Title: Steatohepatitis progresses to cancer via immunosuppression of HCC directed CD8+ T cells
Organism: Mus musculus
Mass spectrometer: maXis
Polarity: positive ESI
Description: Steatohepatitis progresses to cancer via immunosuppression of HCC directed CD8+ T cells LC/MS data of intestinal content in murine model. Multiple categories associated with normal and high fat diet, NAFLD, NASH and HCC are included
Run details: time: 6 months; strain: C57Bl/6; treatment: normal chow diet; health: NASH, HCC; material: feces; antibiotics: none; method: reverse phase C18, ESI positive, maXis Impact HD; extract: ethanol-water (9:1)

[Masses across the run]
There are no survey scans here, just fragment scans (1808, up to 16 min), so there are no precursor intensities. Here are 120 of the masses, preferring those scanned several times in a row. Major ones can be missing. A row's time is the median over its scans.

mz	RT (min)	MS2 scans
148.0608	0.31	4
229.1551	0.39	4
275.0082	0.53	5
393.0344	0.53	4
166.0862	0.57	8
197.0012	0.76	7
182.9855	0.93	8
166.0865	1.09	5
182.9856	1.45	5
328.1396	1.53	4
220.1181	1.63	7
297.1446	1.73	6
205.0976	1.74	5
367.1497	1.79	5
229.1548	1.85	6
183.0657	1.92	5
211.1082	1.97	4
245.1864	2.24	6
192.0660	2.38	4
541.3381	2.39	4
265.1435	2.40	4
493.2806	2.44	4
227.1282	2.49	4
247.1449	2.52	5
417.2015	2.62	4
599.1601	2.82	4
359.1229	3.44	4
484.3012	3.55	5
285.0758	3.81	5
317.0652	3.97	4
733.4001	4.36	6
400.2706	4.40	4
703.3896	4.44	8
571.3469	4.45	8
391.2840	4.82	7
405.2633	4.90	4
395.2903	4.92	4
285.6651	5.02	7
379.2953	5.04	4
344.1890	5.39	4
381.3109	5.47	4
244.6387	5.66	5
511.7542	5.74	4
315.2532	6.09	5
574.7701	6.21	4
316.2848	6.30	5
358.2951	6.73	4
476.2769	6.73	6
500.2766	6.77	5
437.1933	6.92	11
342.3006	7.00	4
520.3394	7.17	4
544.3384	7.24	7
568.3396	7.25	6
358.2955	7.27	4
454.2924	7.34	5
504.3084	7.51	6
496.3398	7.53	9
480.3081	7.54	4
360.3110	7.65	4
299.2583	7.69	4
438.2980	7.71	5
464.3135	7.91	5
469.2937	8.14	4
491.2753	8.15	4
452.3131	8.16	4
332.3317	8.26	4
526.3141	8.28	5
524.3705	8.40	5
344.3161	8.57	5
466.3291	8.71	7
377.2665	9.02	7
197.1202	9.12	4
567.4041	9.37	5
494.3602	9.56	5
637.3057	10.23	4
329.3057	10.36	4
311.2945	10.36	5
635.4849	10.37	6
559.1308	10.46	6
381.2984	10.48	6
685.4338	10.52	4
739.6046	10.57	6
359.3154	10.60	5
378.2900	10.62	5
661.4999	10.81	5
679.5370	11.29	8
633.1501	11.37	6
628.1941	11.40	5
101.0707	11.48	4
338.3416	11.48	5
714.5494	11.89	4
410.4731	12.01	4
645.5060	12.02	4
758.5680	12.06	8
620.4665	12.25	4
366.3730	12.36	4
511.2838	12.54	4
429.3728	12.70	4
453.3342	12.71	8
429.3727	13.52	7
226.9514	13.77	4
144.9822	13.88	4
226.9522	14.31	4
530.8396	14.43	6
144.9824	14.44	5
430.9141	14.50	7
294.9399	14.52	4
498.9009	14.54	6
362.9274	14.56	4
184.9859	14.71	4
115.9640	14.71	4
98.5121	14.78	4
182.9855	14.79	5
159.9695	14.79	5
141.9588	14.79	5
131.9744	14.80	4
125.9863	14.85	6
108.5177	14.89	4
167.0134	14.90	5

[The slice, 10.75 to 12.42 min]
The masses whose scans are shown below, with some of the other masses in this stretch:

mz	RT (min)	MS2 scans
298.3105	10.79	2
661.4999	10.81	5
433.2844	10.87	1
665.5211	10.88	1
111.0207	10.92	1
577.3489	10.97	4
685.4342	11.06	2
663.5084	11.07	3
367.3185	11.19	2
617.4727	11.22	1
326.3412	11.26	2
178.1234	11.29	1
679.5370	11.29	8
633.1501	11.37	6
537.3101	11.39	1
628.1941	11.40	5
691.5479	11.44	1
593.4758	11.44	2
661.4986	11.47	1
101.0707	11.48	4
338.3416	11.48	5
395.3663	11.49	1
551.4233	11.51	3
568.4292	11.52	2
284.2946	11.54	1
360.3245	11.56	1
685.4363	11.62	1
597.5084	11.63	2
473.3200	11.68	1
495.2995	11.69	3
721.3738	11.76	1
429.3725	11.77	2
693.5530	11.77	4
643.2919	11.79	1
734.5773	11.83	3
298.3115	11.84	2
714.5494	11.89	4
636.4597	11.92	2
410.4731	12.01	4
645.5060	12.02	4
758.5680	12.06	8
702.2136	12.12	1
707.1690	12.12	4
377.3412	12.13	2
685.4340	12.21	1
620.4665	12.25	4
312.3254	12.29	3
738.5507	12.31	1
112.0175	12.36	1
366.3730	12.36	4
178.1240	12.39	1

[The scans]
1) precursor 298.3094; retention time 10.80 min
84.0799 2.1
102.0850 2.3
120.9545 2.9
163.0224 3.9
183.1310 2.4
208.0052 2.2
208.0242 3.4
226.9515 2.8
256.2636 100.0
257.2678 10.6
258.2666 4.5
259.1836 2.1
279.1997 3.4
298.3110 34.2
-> Likely formula C19H39NO ([M+H]+, ion C19H40NO+). Likely class: Fatty Acyls. This scan alone may not settle the call.

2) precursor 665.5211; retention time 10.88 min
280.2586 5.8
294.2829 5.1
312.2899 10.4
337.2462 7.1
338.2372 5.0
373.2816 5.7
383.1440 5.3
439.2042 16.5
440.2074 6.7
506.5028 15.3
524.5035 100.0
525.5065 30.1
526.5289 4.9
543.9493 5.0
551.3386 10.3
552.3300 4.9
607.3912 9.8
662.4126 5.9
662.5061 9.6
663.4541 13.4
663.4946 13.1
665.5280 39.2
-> Likely formula C35H73N2O7P ([M+H]+, ion C35H74N2O7P+). Likely class: Organic phosphoric acids and derivatives. This scan alone may not settle the call.

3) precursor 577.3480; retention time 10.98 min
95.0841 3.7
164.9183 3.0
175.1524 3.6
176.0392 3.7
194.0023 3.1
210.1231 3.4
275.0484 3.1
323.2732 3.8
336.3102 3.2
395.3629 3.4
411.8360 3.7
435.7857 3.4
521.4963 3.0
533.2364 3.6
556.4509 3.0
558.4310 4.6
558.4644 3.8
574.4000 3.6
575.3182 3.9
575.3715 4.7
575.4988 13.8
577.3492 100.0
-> Ion formula probably C34H50NaO6+. Another ion of the same compound would help confirm this.

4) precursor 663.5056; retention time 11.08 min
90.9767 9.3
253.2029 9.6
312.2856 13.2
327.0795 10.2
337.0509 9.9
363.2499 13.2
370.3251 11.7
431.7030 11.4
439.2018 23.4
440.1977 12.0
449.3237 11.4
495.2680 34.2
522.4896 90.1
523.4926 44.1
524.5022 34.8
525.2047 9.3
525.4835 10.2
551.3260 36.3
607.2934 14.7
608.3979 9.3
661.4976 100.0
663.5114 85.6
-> Ion formula probably C35H72N2O7P+. This scan alone may not settle the call.

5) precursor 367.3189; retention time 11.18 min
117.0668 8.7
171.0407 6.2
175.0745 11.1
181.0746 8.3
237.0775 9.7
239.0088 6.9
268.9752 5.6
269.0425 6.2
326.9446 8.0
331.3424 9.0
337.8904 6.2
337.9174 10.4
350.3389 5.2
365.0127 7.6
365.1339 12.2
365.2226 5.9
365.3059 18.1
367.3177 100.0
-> Ion formula probably C21H44NaO3+. This scan alone may not settle the call.

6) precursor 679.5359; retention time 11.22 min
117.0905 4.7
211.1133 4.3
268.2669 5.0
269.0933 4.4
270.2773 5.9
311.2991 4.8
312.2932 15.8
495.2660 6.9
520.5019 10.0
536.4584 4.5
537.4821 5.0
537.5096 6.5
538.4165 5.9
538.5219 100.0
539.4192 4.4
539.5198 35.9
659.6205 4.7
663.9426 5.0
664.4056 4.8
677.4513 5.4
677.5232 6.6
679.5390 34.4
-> A weak lead: PE-Cer 34:0;O3, C36H75N2O7P, [M+H]+. This scan alone may not settle the call.

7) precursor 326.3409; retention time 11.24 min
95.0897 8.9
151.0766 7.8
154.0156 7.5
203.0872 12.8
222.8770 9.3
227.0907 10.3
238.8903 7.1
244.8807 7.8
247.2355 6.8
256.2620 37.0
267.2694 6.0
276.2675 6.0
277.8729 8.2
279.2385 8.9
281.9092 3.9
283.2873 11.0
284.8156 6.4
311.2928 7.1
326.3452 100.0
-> The ion is C21H44NO+. This scan alone may not settle the call.

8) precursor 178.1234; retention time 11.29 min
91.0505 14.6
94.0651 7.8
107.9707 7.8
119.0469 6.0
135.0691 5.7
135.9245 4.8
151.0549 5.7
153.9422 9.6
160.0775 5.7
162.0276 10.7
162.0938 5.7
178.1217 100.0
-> Ion formula probably C11H16NO+.

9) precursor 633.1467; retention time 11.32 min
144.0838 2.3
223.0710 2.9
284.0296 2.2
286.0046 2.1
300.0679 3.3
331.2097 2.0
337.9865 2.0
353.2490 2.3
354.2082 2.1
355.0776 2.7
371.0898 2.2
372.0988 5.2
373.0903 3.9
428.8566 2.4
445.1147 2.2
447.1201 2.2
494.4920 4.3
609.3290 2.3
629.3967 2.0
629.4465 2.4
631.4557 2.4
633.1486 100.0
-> Ion formula probably C27H30NaO16+. Another ion of the same compound would help confirm this.

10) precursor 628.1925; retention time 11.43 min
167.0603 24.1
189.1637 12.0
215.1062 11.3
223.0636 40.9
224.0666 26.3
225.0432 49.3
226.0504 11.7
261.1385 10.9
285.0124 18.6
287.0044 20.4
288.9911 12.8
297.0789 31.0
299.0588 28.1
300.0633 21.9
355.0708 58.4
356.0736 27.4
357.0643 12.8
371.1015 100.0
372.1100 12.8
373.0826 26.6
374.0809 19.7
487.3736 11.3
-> Ion formula probably C27H34NO16+.

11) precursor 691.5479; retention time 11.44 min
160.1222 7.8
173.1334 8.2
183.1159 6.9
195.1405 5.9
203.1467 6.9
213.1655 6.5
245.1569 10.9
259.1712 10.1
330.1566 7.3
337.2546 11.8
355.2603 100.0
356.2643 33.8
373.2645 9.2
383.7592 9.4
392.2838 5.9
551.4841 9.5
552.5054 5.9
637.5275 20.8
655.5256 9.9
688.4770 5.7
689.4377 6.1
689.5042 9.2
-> Ion formula probably C42H75O7+. This scan alone may not settle the call.

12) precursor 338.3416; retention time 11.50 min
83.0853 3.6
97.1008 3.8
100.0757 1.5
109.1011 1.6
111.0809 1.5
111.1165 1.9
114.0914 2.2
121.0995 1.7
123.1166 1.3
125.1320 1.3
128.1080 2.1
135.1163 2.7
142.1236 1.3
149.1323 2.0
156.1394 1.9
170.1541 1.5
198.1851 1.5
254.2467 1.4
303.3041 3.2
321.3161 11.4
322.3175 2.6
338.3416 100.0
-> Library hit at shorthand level: FA 22:1 amide | C22H43NO | [M+H]+.

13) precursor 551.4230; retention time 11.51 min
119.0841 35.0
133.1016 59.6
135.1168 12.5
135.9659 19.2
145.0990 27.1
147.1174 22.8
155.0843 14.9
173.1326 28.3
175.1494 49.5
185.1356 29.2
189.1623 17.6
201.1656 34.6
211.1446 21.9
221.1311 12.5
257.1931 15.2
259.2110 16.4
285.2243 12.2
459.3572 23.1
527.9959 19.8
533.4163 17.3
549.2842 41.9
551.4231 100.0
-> Ion formula probably C40H55O+. Likely class: Prenol lipids.

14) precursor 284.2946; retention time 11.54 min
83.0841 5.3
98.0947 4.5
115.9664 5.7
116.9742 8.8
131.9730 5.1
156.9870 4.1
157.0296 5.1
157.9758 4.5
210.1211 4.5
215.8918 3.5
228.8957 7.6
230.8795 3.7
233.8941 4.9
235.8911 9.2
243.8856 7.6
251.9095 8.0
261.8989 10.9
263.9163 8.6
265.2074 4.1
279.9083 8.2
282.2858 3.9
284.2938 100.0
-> Ion formula probably C18H38NO+.

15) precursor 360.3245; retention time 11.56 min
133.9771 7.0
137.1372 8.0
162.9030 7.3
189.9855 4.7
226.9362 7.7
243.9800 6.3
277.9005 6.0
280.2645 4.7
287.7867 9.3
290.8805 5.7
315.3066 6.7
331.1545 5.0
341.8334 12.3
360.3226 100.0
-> Elutes with scan 12, and together they fit one molecule, C22H43NO, as [M+H]+ there and [M+Na]+ here. So this ion is probably C22H43NNaO+.

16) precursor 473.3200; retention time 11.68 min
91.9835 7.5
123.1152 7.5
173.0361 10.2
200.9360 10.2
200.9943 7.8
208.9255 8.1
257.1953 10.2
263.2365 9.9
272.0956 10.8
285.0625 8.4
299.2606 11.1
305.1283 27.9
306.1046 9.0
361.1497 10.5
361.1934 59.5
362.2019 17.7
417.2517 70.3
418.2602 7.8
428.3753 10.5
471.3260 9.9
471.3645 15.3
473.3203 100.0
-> Likely formula C29H45O3P ([M+H]+, ion C29H46O3P+). This scan alone may not settle the call.
Possible structures for C29H45O3P [M+H]+ (probability): 0.22 CC(C)(C)c1ccc(OP(C)(=O)Oc2ccc(C(C)(C)C)cc2C(C)(C)C)c(C(C)(C)C)c1; 0.12 bis(2,4-ditert-butylphenyl) methyl phosphite, COP(Oc1ccc(C(C)(C)C)cc1C(C)(C)C)Oc1ccc(C(C)(C)C)cc1C(C)(C)C; 0.10 Cc1cc(C(C)(C)C)c(OP(O)Oc2ccc(C(C)(C)C)cc2C(C)(C)C)c(C(C)(C)C)c1; 0.56 not listed

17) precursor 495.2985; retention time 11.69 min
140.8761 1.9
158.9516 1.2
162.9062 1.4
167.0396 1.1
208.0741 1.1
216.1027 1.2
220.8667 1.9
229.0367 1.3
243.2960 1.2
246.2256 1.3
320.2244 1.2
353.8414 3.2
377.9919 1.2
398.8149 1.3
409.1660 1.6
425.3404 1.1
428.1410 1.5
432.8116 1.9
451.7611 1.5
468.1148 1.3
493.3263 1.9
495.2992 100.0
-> Appears at about the same time as scan 16, and the two masses fit one molecule, C29H45O3P, as [M+H]+ there and [M+Na]+ here. So this ion is probably C29H45NaO3P+.

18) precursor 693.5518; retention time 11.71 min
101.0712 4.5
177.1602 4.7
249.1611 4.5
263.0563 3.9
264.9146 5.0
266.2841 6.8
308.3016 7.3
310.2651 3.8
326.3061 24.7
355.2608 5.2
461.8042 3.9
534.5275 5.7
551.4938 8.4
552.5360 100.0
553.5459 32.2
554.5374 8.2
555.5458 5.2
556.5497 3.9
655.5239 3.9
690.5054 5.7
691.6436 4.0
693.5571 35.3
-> Probably PE-Cer 35:0;O3, C37H77N2O7P, as [M+H]+.

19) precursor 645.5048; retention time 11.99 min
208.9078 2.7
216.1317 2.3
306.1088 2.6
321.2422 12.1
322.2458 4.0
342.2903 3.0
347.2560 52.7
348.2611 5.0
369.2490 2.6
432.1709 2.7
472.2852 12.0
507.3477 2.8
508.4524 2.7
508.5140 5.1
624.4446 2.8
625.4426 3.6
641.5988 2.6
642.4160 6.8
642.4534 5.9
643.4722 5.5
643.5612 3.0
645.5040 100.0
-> Ion formula probably C38H70NaO6+. This scan alone may not settle the call.
Possible structures for C38H70O6 [M+Na]+ (probability): 0.10 CCCCCCCCC1OC1CCCCCCCC(=O)OCCOC(=O)CCCCCCCC1OC1CCCCCCCC; 0.09 CCCCCCC(O)CC=CCCCCCCCC(=O)OCCOC(=O)CCCCCCCC=CCC(O)CCCCCC; 0.81 not listed

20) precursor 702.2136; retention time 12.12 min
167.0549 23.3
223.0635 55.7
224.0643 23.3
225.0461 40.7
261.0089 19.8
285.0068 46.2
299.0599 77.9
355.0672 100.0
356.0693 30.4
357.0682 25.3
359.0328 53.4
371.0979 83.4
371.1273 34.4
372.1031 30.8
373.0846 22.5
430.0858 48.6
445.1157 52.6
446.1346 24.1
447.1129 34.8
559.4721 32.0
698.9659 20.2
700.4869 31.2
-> Reads as siloxane background ion.

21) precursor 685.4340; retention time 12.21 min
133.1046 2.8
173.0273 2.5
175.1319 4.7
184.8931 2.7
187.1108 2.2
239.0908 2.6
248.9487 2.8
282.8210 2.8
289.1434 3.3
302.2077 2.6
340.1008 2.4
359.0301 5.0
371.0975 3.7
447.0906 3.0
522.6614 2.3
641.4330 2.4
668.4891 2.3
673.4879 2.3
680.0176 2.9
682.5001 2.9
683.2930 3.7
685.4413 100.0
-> The ion is C42H63NaO4P+. Another ion of the same compound would help confirm this.

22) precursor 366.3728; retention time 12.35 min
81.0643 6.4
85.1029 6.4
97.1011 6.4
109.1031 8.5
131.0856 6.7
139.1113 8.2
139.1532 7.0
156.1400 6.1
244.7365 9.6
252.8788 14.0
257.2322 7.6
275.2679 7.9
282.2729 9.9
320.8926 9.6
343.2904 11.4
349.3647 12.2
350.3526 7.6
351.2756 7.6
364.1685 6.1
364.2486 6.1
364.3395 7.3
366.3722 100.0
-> Ion formula probably C24H48NO+. This scan alone may not settle the call.

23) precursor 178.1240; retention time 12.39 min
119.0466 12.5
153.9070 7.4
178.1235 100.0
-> The ion is C11H16NO+. This scan alone may not settle the call.

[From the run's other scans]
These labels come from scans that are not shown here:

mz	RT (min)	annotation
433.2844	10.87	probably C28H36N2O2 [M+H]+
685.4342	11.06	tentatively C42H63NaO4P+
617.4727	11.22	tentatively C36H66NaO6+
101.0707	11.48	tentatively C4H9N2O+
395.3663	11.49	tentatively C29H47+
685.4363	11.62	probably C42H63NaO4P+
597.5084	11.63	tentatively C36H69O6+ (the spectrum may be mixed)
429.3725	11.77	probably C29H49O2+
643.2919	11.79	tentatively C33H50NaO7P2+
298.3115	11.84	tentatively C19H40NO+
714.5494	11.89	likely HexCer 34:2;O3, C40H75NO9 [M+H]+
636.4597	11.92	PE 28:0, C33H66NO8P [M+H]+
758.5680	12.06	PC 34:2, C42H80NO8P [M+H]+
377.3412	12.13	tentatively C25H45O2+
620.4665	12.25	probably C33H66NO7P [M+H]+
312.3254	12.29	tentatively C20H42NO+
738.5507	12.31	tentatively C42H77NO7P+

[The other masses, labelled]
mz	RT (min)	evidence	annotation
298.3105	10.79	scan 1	probably C19H39NO [M+H]+
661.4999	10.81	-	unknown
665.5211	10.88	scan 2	probably C35H73N2O7P [M+H]+
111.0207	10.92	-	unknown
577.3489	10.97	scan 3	tentatively C34H50NaO6+
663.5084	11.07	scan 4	tentatively C35H72N2O7P+
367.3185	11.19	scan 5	tentatively C21H44NaO3+
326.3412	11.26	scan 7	probably C21H44NO+
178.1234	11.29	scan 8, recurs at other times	tentatively C11H16NO+ (perhaps background, or a peak's tail)
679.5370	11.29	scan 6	tentatively PE-Cer 34:0;O3, C36H75N2O7P [M+H]+
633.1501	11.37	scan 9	tentatively C27H30NaO16+
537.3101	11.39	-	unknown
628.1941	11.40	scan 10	tentatively C27H34NO16+
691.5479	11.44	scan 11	tentatively C42H75O7+
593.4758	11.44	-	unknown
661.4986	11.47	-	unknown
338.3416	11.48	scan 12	putatively FA 22:1 amide, C22H43NO [M+H]+, usually a lab contaminant
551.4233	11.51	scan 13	tentatively C40H55O+
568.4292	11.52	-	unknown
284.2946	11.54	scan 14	tentatively C18H38NO+
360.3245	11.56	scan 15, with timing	probably [M+Na]+ of the molecule that gives 338.3416 (putatively FA 22:1 amide), usually a lab contaminant
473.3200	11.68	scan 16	probably C29H45O3P [M+H]+
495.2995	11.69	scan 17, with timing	probably [M+Na]+ of the molecule that gives 473.3200 (C29H45O3P)
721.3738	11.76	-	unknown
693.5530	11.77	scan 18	likely PE-Cer 35:0;O3, C37H77N2O7P [M+H]+
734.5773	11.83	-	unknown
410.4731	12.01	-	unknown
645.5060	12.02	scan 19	tentatively C38H70NaO6+
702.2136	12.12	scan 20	probably a siloxane background ion
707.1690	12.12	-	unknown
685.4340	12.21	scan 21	probably C42H63NaO4P+
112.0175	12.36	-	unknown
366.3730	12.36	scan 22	tentatively C24H48NO+
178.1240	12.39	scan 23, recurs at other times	probably C11H16NO+ (perhaps background, or a peak's tail)

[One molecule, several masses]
- At 11.48 min, 2 masses probably come from one molecule, putatively FA 22:1 amide (C22H43NO), usually a lab contaminant: 338.3416 [M+H]+ and 360.3245 [M+Na]+.
- At 11.68 min, 2 masses probably come from one molecule, C29H45O3P: 473.3200 [M+H]+ and 495.2995 [M+Na]+.